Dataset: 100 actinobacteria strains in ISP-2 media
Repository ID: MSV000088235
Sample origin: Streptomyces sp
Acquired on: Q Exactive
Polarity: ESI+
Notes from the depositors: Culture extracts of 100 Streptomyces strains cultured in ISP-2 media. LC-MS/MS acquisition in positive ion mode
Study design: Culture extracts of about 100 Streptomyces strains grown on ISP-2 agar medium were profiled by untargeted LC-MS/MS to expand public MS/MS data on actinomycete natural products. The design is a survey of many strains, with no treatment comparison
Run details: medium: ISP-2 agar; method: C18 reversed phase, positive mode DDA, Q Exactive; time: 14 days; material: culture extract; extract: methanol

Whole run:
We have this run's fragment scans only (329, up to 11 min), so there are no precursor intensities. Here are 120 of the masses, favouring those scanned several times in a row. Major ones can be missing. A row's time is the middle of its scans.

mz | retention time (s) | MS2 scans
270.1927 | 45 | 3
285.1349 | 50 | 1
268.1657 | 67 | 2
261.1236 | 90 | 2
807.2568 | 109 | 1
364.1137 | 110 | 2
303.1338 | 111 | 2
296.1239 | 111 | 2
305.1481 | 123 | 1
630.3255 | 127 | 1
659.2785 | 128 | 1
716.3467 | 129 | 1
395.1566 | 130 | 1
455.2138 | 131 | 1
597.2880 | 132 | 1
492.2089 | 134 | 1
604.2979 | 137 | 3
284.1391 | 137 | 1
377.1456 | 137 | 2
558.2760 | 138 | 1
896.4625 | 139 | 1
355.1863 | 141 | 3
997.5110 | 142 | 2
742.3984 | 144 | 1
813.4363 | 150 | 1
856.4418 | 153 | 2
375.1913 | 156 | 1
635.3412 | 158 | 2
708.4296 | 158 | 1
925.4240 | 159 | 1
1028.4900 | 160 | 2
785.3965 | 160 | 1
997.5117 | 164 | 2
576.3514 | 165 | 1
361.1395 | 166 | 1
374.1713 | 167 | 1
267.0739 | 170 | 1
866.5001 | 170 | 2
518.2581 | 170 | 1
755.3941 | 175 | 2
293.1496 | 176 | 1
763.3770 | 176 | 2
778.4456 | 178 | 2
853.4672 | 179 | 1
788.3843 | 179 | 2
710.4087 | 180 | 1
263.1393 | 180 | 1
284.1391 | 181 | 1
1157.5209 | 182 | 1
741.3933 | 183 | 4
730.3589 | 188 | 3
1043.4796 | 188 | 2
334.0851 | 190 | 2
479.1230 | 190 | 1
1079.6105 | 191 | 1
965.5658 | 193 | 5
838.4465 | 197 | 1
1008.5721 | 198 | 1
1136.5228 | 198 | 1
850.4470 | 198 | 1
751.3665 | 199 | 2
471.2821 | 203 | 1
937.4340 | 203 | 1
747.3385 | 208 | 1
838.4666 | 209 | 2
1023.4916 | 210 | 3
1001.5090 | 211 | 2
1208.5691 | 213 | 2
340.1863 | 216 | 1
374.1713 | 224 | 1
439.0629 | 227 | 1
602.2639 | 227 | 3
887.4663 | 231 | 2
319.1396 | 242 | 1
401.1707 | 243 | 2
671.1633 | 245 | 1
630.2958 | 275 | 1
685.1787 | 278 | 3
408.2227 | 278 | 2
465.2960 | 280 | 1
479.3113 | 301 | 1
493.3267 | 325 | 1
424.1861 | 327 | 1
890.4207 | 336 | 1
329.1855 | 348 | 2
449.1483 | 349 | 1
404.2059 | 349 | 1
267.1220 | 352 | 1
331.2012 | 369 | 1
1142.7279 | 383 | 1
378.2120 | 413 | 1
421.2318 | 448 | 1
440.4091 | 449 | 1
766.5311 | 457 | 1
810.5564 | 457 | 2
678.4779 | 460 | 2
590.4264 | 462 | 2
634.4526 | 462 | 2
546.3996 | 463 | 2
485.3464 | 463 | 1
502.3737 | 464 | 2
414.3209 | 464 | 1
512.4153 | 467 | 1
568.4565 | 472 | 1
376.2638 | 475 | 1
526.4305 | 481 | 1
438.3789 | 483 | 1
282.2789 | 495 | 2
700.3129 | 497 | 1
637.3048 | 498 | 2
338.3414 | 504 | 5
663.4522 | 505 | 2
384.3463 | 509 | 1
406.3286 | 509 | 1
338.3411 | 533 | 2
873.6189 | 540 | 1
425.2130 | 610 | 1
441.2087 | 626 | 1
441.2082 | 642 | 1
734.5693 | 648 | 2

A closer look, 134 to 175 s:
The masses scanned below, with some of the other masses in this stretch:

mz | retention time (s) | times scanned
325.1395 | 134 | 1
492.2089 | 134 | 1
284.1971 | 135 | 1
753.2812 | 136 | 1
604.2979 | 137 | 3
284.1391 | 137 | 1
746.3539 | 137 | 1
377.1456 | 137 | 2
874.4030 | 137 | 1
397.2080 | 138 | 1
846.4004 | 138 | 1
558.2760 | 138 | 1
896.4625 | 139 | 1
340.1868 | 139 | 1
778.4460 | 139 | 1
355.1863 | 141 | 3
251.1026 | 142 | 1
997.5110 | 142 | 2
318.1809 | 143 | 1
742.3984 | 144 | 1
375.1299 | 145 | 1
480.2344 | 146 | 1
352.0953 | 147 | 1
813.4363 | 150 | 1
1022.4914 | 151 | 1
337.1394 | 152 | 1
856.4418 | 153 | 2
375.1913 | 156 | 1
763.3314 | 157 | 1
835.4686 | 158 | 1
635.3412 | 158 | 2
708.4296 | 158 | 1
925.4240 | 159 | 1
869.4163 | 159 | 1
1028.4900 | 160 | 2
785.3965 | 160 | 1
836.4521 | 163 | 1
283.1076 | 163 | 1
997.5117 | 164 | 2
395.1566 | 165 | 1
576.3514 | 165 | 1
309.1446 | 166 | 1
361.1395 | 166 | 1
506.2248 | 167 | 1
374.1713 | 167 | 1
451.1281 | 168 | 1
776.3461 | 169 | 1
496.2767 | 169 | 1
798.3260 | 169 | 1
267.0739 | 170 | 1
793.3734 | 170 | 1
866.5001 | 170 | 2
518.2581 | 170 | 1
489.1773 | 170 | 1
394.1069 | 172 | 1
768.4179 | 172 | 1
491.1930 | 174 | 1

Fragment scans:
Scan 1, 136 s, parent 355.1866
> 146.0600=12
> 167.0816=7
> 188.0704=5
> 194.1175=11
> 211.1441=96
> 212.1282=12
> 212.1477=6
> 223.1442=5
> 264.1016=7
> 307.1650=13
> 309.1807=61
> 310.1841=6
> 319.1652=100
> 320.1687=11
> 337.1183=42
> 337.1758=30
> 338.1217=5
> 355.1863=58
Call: Likely formula C17H26N2O6 ([M+H]+, ion C17H27N2O6+).
Fragment ions: 146.0600: C9H8NO+; 167.0816: C8H11N2O2+ (C9H16O4 lost); 188.0704: C11H10NO2+; 194.1175: C11H16NO2+ (C6H11NO4 lost); 211.1441: C11H19N2O2+ (C6H8O4 lost); 212.1282: C11H18NO3+ (C6H9NO3 lost); 223.1442: C12H19N2O2+ (C5H8O4 lost); 307.1650: C16H23N2O4+ (CH4O2 lost); 309.1807: C16H25N2O4+ (CH2O2 lost); 319.1652: C17H23N2O4+ (2 H2O lost); 337.1758: C17H25N2O5+ (H2O lost); 355.1863: precursor
Possible structures for C17H26N2O6 [M+H]+ (probability): CC(C)CC1C(=O)N2CCCC2C2(O)OC(C(=O)O)(C(C)C)C(=O)N12: 27%; something else: 73%

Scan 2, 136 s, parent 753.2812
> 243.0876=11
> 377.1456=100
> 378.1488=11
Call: The ion is C34H41N8O12+. Likely class: Pteridines and derivatives.

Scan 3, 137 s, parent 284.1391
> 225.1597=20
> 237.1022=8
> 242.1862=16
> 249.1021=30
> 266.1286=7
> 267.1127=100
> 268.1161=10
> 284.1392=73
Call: The ion is C16H18N3O2+.
Fragment ions: 237.1022: C15H13N2O+ (CH5NO lost); 249.1021: C16H13N2O+ (H2O + NH3 lost); 266.1286: C16H16N3O+ (H2O lost); 267.1127: C16H15N2O2+ (NH3 lost); 284.1392: precursor

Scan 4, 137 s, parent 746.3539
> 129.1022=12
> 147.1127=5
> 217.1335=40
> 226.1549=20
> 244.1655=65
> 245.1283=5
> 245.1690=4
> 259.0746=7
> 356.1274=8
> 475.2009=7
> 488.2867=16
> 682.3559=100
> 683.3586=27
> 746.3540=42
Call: Likely formula C35H51N7O9S ([M+H]+, ion C35H52N7O9S+). Likely class: Polypeptides.
Fragment ions: 129.1022: C6H13N2O+; 147.1127: C6H15N2O2+; 217.1335: C13H17N2O+; 226.1549: C11H20N3O2+; 244.1655: C11H22N3O3+; 245.1283: C14H17N2O2+; 746.3540: precursor
Possible structures for C35H51N7O9S [M+H]+ (probability): CS(=O)CCC(NC(=O)C1CCC(=O)N1)C(=O)N1CCCC1C(=O)NC(Cc1ccccc1)C(=O)N1CCCC1C(=O)NC(CCCCN)C(=O)O (in silico): 20%; something else: 80%

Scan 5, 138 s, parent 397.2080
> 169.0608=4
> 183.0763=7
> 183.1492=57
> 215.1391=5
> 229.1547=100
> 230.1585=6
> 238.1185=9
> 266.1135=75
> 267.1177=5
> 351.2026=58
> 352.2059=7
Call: Likely formula C18H28N4O6 ([M+H]+, ion C18H29N4O6+). Likely class: Polypeptides.
Fragment ions: 169.0608: C7H9N2O3+; 183.0763: C8H11N2O3+; 183.1492: C10H19N2O+; 215.1391: C10H19N2O3+ (C8H10N2O3 lost); 229.1547: C11H21N2O3+ (C7H8N2O3 lost); 238.1185: C11H16N3O3+ (C7H13NO3 lost); 266.1135: C12H16N3O4+ (C6H13NO2 lost); 351.2026: C17H27N4O4+ (CH2O2 lost)
Possible structures for C18H28N4O6 [M+H]+ (probability): CCC(C)C(NC(=O)C1CCCN1C(=O)CNC(=O)C1CCC(=O)N1)C(=O)O (in silico): 18%; CC(C)CC(NC(=O)C1CCCN1C(=O)CNC(=O)C1CCC(=O)N1)C(=O)O (in silico): 5%; something else: 77%

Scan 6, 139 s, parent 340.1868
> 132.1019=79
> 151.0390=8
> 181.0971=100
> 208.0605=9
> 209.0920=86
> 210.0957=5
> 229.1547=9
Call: Likely formula C16H25N3O5 ([M+H]+, ion C16H26N3O5+).
Fragment ions: 132.1019: C6H14NO2+; 151.0390: C8H7O3+ (C8H19N3O2 lost); 181.0971: C9H13N2O2+ (C7H13NO3 lost); 208.0605: C10H10NO4+ (C6H16N2O lost); 209.0920: C10H13N2O3+ (C6H13NO2 lost); 229.1547: C11H21N2O3+ (C5H5NO2 lost)
Possible structures for C16H25N3O5 [M+H]+ (probability): CCC(C)C(NC(=O)C1CCCN1C(=O)C1CCC(=O)N1)C(=O)O (in silico): 7%; CC(C)CC(NC(=O)C1CCCN1C(=O)C1CCC(=O)N1)C(=O)O (in silico): 4%; something else: 89%

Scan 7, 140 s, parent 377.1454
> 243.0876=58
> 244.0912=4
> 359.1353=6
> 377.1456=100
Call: Likely Riboflavin, Cc1cc2nc3c(=O)[nH]c(=O)nc-3n(CC(O)C(O)C(O)CO)c2cc1C (C17H20N4O6, [M+H]+). Likely class: Pteridines and derivatives.
Fragment ions: 359.1353: C17H19N4O5+ (H2O lost); 377.1456: precursor
Possible structures for C17H20N4O6 [M+H]+ (probability): Riboflavin, Cc1cc2nc3c(=O)[nH]c(=O)nc-3n(CC(O)C(O)C(O)CO)c2cc1C: 90%; something else: 10%

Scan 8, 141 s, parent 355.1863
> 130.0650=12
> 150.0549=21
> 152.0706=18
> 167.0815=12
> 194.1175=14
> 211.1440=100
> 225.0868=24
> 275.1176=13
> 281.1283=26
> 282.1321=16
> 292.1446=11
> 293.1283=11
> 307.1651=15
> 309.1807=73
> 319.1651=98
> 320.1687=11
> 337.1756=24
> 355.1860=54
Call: Likely formula C17H26N2O6 ([M+H]+, ion C17H27N2O6+).
Fragment ions: 130.0650: C9H8N+; 150.0549: C8H8NO2+; 152.0706: C8H10NO2+; 167.0815: C8H11N2O2+ (C9H16O4 lost); 194.1175: C11H16NO2+ (C6H11NO4 lost); 211.1440: C11H19N2O2+ (C6H8O4 lost); 225.0868: C10H13N2O4+ (C7H14O2 lost); 282.1321: C14H20NO5+ (C3H7NO lost); 307.1651: C16H23N2O4+ (CH4O2 lost); 309.1807: C16H25N2O4+ (CH2O2 lost); 319.1651: C17H23N2O4+ (2 H2O lost); 337.1756: C17H25N2O5+ (H2O lost); 355.1860: precursor
Possible structures for C17H26N2O6 [M+H]+ (probability): CC(C)CC1C(=O)N2CCCC2C2(O)OC(C(=O)O)(C(C)C)C(=O)N12: 43%; CC(C)(CO)C(O)C(=O)NCCC(=O)NCCc1ccc(O)c(O)c1: 3%; something else: 54%

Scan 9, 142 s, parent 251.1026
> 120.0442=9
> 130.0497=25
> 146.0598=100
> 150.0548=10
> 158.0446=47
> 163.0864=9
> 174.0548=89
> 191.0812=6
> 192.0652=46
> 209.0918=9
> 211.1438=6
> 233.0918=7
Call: Level 3: C12H14N2O4 | [M+H]+ | CC(=O)NC(CC(=O)c1ccccc1N)C(=O)O or isomer.
Fragment ions: 120.0442: C7H6NO+ (C5H9NO3 lost); 130.0497: C5H8NO3+ (C7H7NO lost); 146.0598: C9H8NO+ (C3H7NO3 lost); 150.0548: C8H8NO2+ (C4H7NO2 lost); 158.0446: C6H8NO4+ (C6H7N lost); 163.0864: C9H11N2O+ (C3H4O3 lost); 174.0548: C10H8NO2+ (C2H7NO2 lost); 191.0812: C10H11N2O2+ (C2H4O2 lost); 192.0652: C10H10NO3+ (C2H5NO lost); 209.0918: C10H13N2O3+ (C2H2O lost); 233.0918: C12H13N2O3+ (H2O lost)

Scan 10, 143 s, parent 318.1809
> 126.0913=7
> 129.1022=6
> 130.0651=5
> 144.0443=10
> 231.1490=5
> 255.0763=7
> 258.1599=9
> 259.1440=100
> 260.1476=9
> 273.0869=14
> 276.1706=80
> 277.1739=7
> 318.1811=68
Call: Likely formula C17H23N3O3 ([M+H]+, ion C17H24N3O3+). Likely class: Carboxylic acids and derivatives.
Fragment ions: 126.0913: C7H12NO+ (C10H12N2O2 lost); 129.1022: C6H13N2O+ (C11H11NO2 lost); 130.0651: C9H8N+ (C8H16N2O3 lost); 144.0443: C9H6NO+ (C8H18N2O2 lost); 231.1490: C14H19N2O+ (C3H5NO2 lost); 258.1599: C15H20N3O+ (C2H4O2 lost); 259.1440: C15H19N2O2+ (C2H5NO lost); 276.1706: C15H22N3O2+ (C2H2O lost); 318.1811: precursor
Possible structures for C17H23N3O3 [M+H]+ (probability): CC(=O)NCCCCC1NC(=O)C(Cc2ccccc2)NC1=O (in silico): 17%; something else: 83%

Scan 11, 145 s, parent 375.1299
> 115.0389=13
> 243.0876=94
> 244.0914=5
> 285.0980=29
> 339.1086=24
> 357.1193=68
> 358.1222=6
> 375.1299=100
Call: Best ion formula, uncertain: C17H19N4O6+. Likely class: Pteridines and derivatives.
Fragment ions: 115.0389: C5H7O3+; 243.0876: C12H11N4O2+ (C5H8O4 lost); 285.0980: C14H13N4O3+ (C3H6O3 lost); 339.1086: C17H15N4O4+ (2 H2O lost); 357.1193: C17H17N4O5+ (H2O lost); 375.1299: precursor
Possible structures for C17H18N4O6 [M+H]+ (probability): Vitamin B2 aldehyde, Cc1cc2nc3c(=O)[nH]c(=O)nc-3n(CC(O)C(O)C(O)C=O)c2cc1C: 33%; Cc1cc2nc3c(=O)[nH]c(=O)nc-3n(CC3OC(O)C(O)C3O)c2cc1C: 13%; something else: 54%

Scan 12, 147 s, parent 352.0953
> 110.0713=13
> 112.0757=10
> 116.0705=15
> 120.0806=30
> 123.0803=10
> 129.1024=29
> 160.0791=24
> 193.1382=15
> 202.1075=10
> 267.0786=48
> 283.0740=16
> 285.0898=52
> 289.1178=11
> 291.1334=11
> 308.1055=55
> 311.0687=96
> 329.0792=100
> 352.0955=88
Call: Losses from the precursor: CO2 to 308.1055. Small ions: 129.1024 C6H13N2O+, 120.0806 C8H10N+, 116.0705 C5H10NO2+, 110.0713 C5H8N3+. Commonly read as 120.0806 (phenylalanine immonium), though other structures fit.

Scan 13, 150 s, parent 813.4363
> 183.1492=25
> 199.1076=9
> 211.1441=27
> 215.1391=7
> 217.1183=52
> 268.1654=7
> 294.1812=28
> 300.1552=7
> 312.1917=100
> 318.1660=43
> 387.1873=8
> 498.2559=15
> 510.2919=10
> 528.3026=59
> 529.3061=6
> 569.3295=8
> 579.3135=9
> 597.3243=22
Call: Likely formula C36H60N8O13 ([M+H]+, ion C36H61N8O13+).
Fragment ions: 183.1492: C10H19N2O+; 199.1076: C9H15N2O3+; 211.1441: C11H19N2O2+; 215.1391: C10H19N2O3+; 217.1183: C9H17N2O4+; 268.1654: C13H22N3O3+; 294.1812: C15H24N3O3+

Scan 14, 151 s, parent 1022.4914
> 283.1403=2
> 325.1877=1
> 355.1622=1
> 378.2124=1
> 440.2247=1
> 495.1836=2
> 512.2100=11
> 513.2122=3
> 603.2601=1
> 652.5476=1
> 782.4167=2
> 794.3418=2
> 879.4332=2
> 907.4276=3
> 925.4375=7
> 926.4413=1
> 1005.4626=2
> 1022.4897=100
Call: Losses from the precursor: NH3 to 1005.4626.

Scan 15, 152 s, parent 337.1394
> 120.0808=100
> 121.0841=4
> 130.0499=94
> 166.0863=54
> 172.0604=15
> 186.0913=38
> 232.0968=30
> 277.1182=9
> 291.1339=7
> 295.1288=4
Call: Likely formula C16H20N2O6 ([M+H]+, ion C16H21N2O6+). Likely class: Carboxylic acids and derivatives.
Fragment ions: 120.0808: C8H10N+; 130.0499: C5H8NO3+; 166.0863: C9H12NO2+ (C7H9NO4 lost); 172.0604: C7H10NO4+ (C9H11NO2 lost); 186.0913: C12H12NO+ (C4H9NO5 lost); 232.0968: C13H14NO3+ (C3H7NO3 lost); 277.1182: C14H17N2O4+ (C2H4O2 lost); 291.1339: C15H19N2O4+ (CH2O2 lost); 295.1288: C14H19N2O5+ (C2H2O lost)
Possible structures for C16H20N2O6 [M+H]+ (probability): CC(=O)NC(CCC(=O)NC(Cc1ccccc1)C(=O)O)C(=O)O (in silico): 19%; something else: 81%

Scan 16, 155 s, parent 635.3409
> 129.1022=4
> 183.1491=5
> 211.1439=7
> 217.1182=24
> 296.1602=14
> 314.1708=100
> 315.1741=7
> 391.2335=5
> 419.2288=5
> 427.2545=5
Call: Likely formula C30H46N6O9 ([M+H]+, ion C30H47N6O9+). Likely class: Polypeptides.
Fragment ions: 129.1022: C6H13N2O+; 183.1491: C10H19N2O+; 211.1439: C11H19N2O2+; 217.1182: C9H17N2O4+; 296.1602: C14H22N3O4+; 314.1708: C14H24N3O5+; 427.2545: C20H35N4O6+
Possible structures for C30H46N6O9 [M+H]+ (probability): CC(C)CC(NC(=O)C1CCCN1C(=O)C1CCC(=O)N1)C(=O)N1CCCC1C(=O)N1CCCC1C(=O)NC(C(=O)O)C(C)O (in silico): 13%; CCC(C)C(NC(=O)C1CCCN1C(=O)C1CCC(=O)N1)C(=O)N1CCCC1C(=O)N1CCCC1C(=O)NC(C(=O)O)C(C)O (in silico): 3%; something else: 84%

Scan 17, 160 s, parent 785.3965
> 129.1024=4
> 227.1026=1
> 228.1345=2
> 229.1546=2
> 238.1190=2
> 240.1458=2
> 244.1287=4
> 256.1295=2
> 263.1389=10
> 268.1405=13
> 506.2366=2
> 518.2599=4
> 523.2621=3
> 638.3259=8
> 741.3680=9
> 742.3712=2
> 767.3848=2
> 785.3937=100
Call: Best ion formula, uncertain: C39H54N8NaO8+.
Fragment ions: 129.1024: C6H13N2O+; 228.1345: C10H18N3O3+; 229.1546: C11H21N2O3+; 240.1458: C10H18N5O2+; 263.1389: C14H19N2O3+; 767.3848: C39H52N8NaO7+ (H2O lost); 785.3937: precursor

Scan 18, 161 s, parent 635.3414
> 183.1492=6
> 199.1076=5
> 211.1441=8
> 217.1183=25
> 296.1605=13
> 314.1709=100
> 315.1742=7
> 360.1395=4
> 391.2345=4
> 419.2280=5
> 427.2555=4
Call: Likely formula C30H46N6O9 ([M+H]+, ion C30H47N6O9+). Likely class: Polypeptides.
Fragment ions: 183.1492: C10H19N2O+; 199.1076: C9H15N2O3+; 211.1441: C11H19N2O2+; 217.1183: C9H17N2O4+; 296.1605: C14H22N3O4+; 314.1709: C14H24N3O5+; 360.1395: C14H22N3O8+; 427.2555: C20H35N4O6+
Possible structures for C30H46N6O9 [M+H]+ (probability): CC(C)CC(NC(=O)C1CCCN1C(=O)C1CCC(=O)N1)C(=O)N1CCCC1C(=O)N1CCCC1C(=O)NC(C(=O)O)C(C)O (in silico): 13%; CCC(C)C(NC(=O)C1CCCN1C(=O)C1CCC(=O)N1)C(=O)N1CCCC1C(=O)N1CCCC1C(=O)NC(C(=O)O)C(C)O (in silico): 3%; something else: 84%

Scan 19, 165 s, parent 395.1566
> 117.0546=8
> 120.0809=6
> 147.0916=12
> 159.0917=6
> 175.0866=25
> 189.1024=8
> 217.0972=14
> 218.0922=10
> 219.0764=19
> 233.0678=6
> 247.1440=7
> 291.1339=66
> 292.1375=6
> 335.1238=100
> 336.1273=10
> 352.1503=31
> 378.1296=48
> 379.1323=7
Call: Likely formula C17H22N4O7 ([M+H]+, ion C17H23N4O7+).
Fragment ions: 117.0546: C5H9O3+; 120.0809: C8H10N+; 147.0916: C9H11N2+; 159.0917: C10H11N2+; 175.0866: C10H11N2O+; 189.1024: C11H13N2O+; 217.0972: C12H13N2O2+ (C5H10N2O5 lost); 218.0922: C11H12N3O2+ (C6H11NO5 lost); 219.0764: C11H11N2O3+ (C6H12N2O4 lost); 233.0678: C10H9N4O3+ (C7H14O4 lost); 247.1440: C14H19N2O2+ (C3H4N2O5 lost); 291.1339: C15H19N2O4+ (C2H4N2O3 lost); 335.1238: C16H19N2O6+ (CH4N2O lost); 352.1503: C16H22N3O6+ (HNCO lost); 378.1296: C17H20N3O7+ (NH3 lost)
Possible structures for C17H22N4O7 [M+H]+ (probability): Cc1cc2nc(C(=O)NC(N)=O)c(=O)n(CC(O)C(O)C(O)CO)c2cc1C (in silico): 11%; something else: 89%

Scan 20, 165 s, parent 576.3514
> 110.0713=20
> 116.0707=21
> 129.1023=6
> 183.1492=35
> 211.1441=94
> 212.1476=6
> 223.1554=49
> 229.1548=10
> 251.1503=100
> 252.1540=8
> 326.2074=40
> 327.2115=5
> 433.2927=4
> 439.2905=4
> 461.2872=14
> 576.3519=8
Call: Likely formula C28H45N7O6 ([M+H]+, ion C28H46N7O6+). Likely class: Polypeptides.
Fragment ions: 110.0713: C5H8N3+; 116.0707: C5H10NO2+; 129.1023: C6H13N2O+; 183.1492: C10H19N2O+; 211.1441: C11H19N2O2+; 223.1554: C11H19N4O+; 229.1548: C11H21N2O3+; 439.2905: C22H39N4O5+ (C6H7N3O lost); 461.2872: C23H37N6O4+ (C5H9NO2 lost); 576.3519: precursor
Possible structures for C28H45N7O6 [M+H]+ (probability): CC(C)CC(NC(=O)C1CCCN1C(=O)C(CC(C)C)NC(=O)C(N)Cc1cnc[nH]1)C(=O)N1CCCC1C(=O)O: 13%; CCC(C)C(NC(=O)C1CCCN1C(=O)C(NC(=O)C(N)Cc1cnc[nH]1)C(C)CC)C(=O)N1CCCC1C(=O)O (in silico): 4%; CCC(C)C(NC(=O)C(N)Cc1cnc[nH]1)C(=O)N1CCCC1C(=O)NC(CC(C)C)C(=O)N1CCCC1C(=O)O (in silico): 3%; something else: 80%

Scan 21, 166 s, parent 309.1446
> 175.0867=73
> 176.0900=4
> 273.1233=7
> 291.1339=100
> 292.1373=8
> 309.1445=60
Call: The ion is C15H21N2O5+. Likely class: Diazanaphthalenes. Possibly formed in the source.
Fragment ions: 175.0867: C10H11N2O+ (C5H10O4 lost); 273.1233: C15H17N2O3+ (2 H2O lost); 291.1339: C15H19N2O4+ (H2O lost); 309.1445: precursor

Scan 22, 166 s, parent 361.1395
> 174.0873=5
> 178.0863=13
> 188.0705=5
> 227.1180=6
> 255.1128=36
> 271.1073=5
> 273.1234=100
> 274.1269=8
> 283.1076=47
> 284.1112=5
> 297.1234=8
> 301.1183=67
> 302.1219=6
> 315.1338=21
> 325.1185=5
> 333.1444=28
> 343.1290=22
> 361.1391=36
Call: Likely formula C18H20N2O6 ([M+H]+, ion C18H21N2O6+).
Fragment ions: 178.0863: C10H12NO2+ (C8H9NO4 lost); 188.0705: C11H10NO2+ (C7H11NO4 lost); 227.1180: C14H15N2O+ (C4H6O5 lost); 255.1128: C15H15N2O2+ (C3H6O4 lost); 271.1073: C15H15N2O3+ (C3H6O3 lost); 273.1234: C15H17N2O3+ (C3H4O3 lost); 283.1076: C16H15N2O3+ (C2H6O3 lost); 297.1234: C17H17N2O3+ (CH2O2 + H2O lost); 301.1183: C16H17N2O4+ (C2H4O2 lost); 315.1338: C17H19N2O4+ (CH2O2 lost); 325.1185: C18H17N2O4+ (2 H2O lost); 333.1444: C17H21N2O5+ (CO lost); 343.1290: C18H19N2O5+ (H2O lost); 361.1391: precursor
Possible structures for C18H20N2O6 [M+H]+ (probability): CC1=C(CCC(=O)O)C(=Cc2[nH]c(C=O)c(C)c2CCC(=O)O)NC1=O (in silico): 9%; Cc1c(-c2[nH]c(C=O)c(CCC(=O)O)c2C)[nH]c(C=O)c1CCC(=O)O (in silico): 3%; Cc1c(C=O)[nH]c(-c2[nH]c(C=O)c(C)c2CCC(=O)O)c1CCC(=O)O (in silico): 3%; something else: 85%

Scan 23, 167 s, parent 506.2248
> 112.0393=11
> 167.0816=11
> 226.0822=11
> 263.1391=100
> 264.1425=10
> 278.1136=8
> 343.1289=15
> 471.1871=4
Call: Likely formula C23H31N5O8 ([M+H]+, ion C23H32N5O8+).
Fragment ions: 112.0393: C5H6NO2+; 167.0816: C8H11N2O2+; 226.0822: C9H12N3O4+; 263.1391: C14H19N2O3+; 278.1136: C13H16N3O4+; 343.1289: C18H19N2O5+ (C5H13N3O3 lost); 471.1871: C23H27N4O7+ (H2O + NH3 lost)
Possible structures for C23H31N5O8 [M+H]+ (probability): CC(=O)NC(CO)C(=O)NC(CC(N)=O)C(=O)N1CCCC1C(=O)NC(Cc1ccccc1)C(=O)O (in silico): 16%; something else: 84%

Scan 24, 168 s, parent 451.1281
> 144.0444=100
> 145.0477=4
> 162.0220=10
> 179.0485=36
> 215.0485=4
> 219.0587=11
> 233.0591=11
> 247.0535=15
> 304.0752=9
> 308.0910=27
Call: Likely formula C19H22N4O7S ([M+H]+, ion C19H23N4O7S+). Likely class: Carboxylic acids and derivatives.
Fragment ions: 144.0444: C9H6NO+; 162.0220: C5H8NO3S+; 219.0587: C11H11N2OS+; 247.0535: C12H11N2O2S+; 304.0752: C14H14N3O3S+ (C5H9NO4 lost)
Possible structures for C19H22N4O7S [M+H]+ (probability): NC(CCC(=O)NC(CSC(=O)c1c[nH]c2ccccc12)C(=O)NCC(=O)O)C(=O)O (in silico): 12%; O=C(O)CNC(=O)C(CS)NC(=O)CCC(NC(=O)c1c[nH]c2ccccc12)C(=O)O (in silico): 8%; something else: 80%

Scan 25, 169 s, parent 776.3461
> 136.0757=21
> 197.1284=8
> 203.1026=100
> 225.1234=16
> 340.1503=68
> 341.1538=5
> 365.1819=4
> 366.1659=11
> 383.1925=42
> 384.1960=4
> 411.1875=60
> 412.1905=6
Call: Likely formula C35H49N7O13 ([M+H]+, ion C35H50N7O13+). Likely class: Polypeptides.
Fragment ions: 136.0757: C8H10NO+; 197.1284: C10H17N2O2+; 203.1026: C8H15N2O4+; 225.1234: C11H17N2O3+
Possible structures for C35H49N7O13 [M+H]+ (probability): CC(C)CC(NC(=O)C1CCC(=O)N1)C(=O)NC(CC(=O)O)C(=O)NC(C)C(=O)NC(Cc1ccc(O)cc1)C(=O)N1CCCC1C(=O)NC(CO)C(=O)O (in silico): 10%; something else: 90%

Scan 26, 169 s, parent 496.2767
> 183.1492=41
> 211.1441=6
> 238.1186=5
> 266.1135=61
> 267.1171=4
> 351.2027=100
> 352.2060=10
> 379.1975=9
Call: Likely formula C23H37N5O7 ([M+H]+, ion C23H38N5O7+). Likely class: Polypeptides.
Fragment ions: 183.1492: C10H19N2O+; 211.1441: C11H19N2O2+; 238.1186: C11H16N3O3+; 266.1135: C12H16N3O4+; 351.2027: C17H27N4O4+ (C6H11NO3 lost); 379.1975: C18H27N4O5+ (C5H11NO2 lost)
Possible structures for C23H37N5O7 [M+H]+ (probability): CCC(C)C(NC(=O)C1CCCN1C(=O)CNC(=O)C1CCC(=O)N1)C(=O)NC(C(=O)O)C(C)C (in silico): 15%; CC(C)CC(NC(=O)C1CCCN1C(=O)CNC(=O)C1CCC(=O)N1)C(=O)NC(C(=O)O)C(C)C (in silico): 4%; something else: 81%

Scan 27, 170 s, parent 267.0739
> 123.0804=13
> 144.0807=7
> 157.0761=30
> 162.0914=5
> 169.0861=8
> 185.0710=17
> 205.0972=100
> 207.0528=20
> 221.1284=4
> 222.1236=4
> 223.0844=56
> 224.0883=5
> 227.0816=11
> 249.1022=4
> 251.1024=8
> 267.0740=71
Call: Reads as calcium adduct ion (CaC6H17N3O6+).

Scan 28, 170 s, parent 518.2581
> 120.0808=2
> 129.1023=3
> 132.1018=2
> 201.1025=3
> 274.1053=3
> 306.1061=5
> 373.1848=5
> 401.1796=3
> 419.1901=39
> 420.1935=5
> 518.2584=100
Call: Appears at about the same time as scan 26, and the two masses fit one molecule, C23H37N5O7, as [M+H]+ there and [M+Na]+ here. So this ion is probably C23H37N5NaO7+.
Fragment ions: 120.0808: C8H10N+; 129.1023: C6H13N2O+; 132.1018: C6H14NO2+; 201.1025: C12H13N2O+; 373.1848: C17H26N4NaO4+ (C6H11NO3 lost); 401.1796: C18H26N4NaO5+ (C5H11NO2 lost); 419.1901: C18H28N4NaO6+ (C5H9NO lost); 518.2584: precursor
Possible structures for C23H37N5O7 [M+Na]+ (probability): CC(C)CC(NC(=O)C1CCCN1C(=O)CNC(=O)C1CCC(=O)N1)C(=O)NC(C(=O)O)C(C)C (in silico): 6%; CCC(C)C(NC(=O)C1CCCN1C(=O)CNC(=O)C1CCC(=O)N1)C(=O)NC(C(=O)O)C(C)C (in silico): 6%; something else: 88%

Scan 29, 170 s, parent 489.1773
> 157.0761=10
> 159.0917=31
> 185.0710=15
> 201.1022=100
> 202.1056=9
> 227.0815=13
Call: Best ion formula, uncertain: C26H25N4O6+.
Fragment ions: 157.0761: C10H9N2+; 159.0917: C10H11N2+; 185.0710: C11H9N2O+; 201.1022: C12H13N2O+; 227.0815: C13H11N2O2+

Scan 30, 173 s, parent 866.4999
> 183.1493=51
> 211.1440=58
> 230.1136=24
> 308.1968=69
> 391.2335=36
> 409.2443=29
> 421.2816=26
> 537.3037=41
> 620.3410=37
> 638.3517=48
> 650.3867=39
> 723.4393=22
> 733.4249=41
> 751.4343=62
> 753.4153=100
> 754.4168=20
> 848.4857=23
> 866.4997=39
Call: Tentatively CCC(C)C(N)C(=O)N1CCCC1C(=O)N1CCCC1C(=O)NC(CC(C)C)C(=O)NC(C(=O)NC(CCC(N)=O)C(=O)NC(C(=O)N1CCCC1C(=O)O)C(C)O)C(C)O or a related isomer (C40H67N9O12, [M+H]+). Likely class: Polypeptides.
Fragment ions: 183.1493: C10H19N2O+; 211.1440: C11H19N2O2+; 308.1968: C16H26N3O3+; 848.4857: C40H66N9O11+ (H2O lost); 866.4997: precursor
Possible structures for C40H67N9O12 [M+H]+ (probability): CCC(C)C(N)C(=O)N1CCCC1C(=O)N1CCCC1C(=O)NC(CC(C)C)C(=O)NC(C(=O)NC(CCC(N)=O)C(=O)NC(C(=O)N1CCCC1C(=O)O)C(C)O)C(C)O: 10%; something else: 90%

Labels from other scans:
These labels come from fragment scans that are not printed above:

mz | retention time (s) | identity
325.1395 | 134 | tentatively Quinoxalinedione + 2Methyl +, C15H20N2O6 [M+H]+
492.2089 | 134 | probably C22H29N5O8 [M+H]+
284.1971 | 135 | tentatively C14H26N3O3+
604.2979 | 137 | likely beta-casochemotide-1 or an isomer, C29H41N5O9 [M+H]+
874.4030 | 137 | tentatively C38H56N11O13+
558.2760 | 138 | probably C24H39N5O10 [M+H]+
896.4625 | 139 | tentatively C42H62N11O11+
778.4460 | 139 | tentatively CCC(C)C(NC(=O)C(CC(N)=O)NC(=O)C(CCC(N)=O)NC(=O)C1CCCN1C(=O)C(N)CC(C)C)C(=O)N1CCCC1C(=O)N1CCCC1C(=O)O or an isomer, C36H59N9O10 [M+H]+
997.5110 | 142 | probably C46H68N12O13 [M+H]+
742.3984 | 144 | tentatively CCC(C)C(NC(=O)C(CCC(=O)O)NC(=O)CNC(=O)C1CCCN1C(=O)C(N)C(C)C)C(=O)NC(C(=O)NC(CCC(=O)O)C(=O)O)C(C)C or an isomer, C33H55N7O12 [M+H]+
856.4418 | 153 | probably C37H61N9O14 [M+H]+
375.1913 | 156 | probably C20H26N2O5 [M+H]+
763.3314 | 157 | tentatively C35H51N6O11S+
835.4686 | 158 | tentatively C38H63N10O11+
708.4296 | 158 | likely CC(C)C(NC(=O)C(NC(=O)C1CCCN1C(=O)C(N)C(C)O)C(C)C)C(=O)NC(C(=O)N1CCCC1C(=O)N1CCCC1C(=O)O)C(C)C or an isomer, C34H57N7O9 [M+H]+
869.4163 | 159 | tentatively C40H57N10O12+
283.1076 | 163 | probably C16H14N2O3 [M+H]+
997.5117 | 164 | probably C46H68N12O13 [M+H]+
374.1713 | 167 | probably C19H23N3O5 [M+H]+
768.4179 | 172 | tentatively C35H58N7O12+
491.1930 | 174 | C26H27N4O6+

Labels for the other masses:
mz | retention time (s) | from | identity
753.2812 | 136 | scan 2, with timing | probably [2M+H]+ of the molecule that gives 377.1456 (likely Riboflavin)
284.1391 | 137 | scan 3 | C16H18N3O2+
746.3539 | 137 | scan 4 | probably C35H51N7O9S [M+H]+
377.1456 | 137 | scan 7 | likely Riboflavin, C17H20N4O6 [M+H]+
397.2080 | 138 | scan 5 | probably C18H28N4O6 [M+H]+
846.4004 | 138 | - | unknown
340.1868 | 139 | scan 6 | probably C16H25N3O5 [M+H]+
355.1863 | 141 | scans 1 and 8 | probably C17H26N2O6 [M+H]+
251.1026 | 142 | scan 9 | tentatively CC(=O)NC(CC(=O)c1ccccc1N)C(=O)O or an isomer, C12H14N2O4 [M+H]+
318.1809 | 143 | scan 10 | probably C17H23N3O3 [M+H]+
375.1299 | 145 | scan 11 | tentatively C17H19N4O6+
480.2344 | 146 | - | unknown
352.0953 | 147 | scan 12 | unknown
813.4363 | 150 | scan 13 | probably C36H60N8O13 [M+H]+
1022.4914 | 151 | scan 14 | unknown
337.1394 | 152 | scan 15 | probably C16H20N2O6 [M+H]+
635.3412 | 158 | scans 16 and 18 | probably C30H46N6O9 [M+H]+
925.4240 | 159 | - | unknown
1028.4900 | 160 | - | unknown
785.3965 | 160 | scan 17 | tentatively C39H54N8NaO8+
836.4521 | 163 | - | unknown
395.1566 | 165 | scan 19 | probably C17H22N4O7 [M+H]+
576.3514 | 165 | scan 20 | probably C28H45N7O6 [M+H]+
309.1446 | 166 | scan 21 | C15H21N2O5+
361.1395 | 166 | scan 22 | probably C18H20N2O6 [M+H]+
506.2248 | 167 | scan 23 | probably C23H31N5O8 [M+H]+
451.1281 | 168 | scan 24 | probably C19H22N4O7S [M+H]+
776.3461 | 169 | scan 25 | probably C35H49N7O13 [M+H]+
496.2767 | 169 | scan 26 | probably C23H37N5O7 [M+H]+
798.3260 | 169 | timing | probably [M+Na]+ of the molecule that gives 776.3461 (C35H49N7O13)
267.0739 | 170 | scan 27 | probably a calcium adduct ion
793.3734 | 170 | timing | probably [M+NH4]+ of the molecule that gives 776.3461 (C35H49N7O13)
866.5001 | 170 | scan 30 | tentatively CCC(C)C(N)C(=O)N1CCCC1C(=O)N1CCCC1C(=O)NC(CC(C)C)C(=O)NC(C(=O)NC(CCC(N)=O)C(=O)NC(C(=O)N1CCCC1C(=O)O)C(C)O)C(C)O or an isomer, C40H67N9O12 [M+H]+
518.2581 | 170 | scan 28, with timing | probably [M+Na]+ of the molecule that gives 496.2767 (C23H37N5O7)
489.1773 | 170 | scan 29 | tentatively C26H25N4O6+
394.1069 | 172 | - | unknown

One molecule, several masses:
- At 137 s, 2 masses probably come from one molecule, likely Riboflavin (C17H20N4O6): 377.1456 [M+H]+ and 753.2812 [2M+H]+.
- At 169 s, 3 masses probably come from one molecule, C35H49N7O13: 776.3461 [M+H]+, 798.3260 [M+Na]+ and 793.3734 [M+NH4]+.
- At 169 s, 2 masses probably come from one molecule, C23H37N5O7: 496.2767 [M+H]+ and 518.2581 [M+Na]+.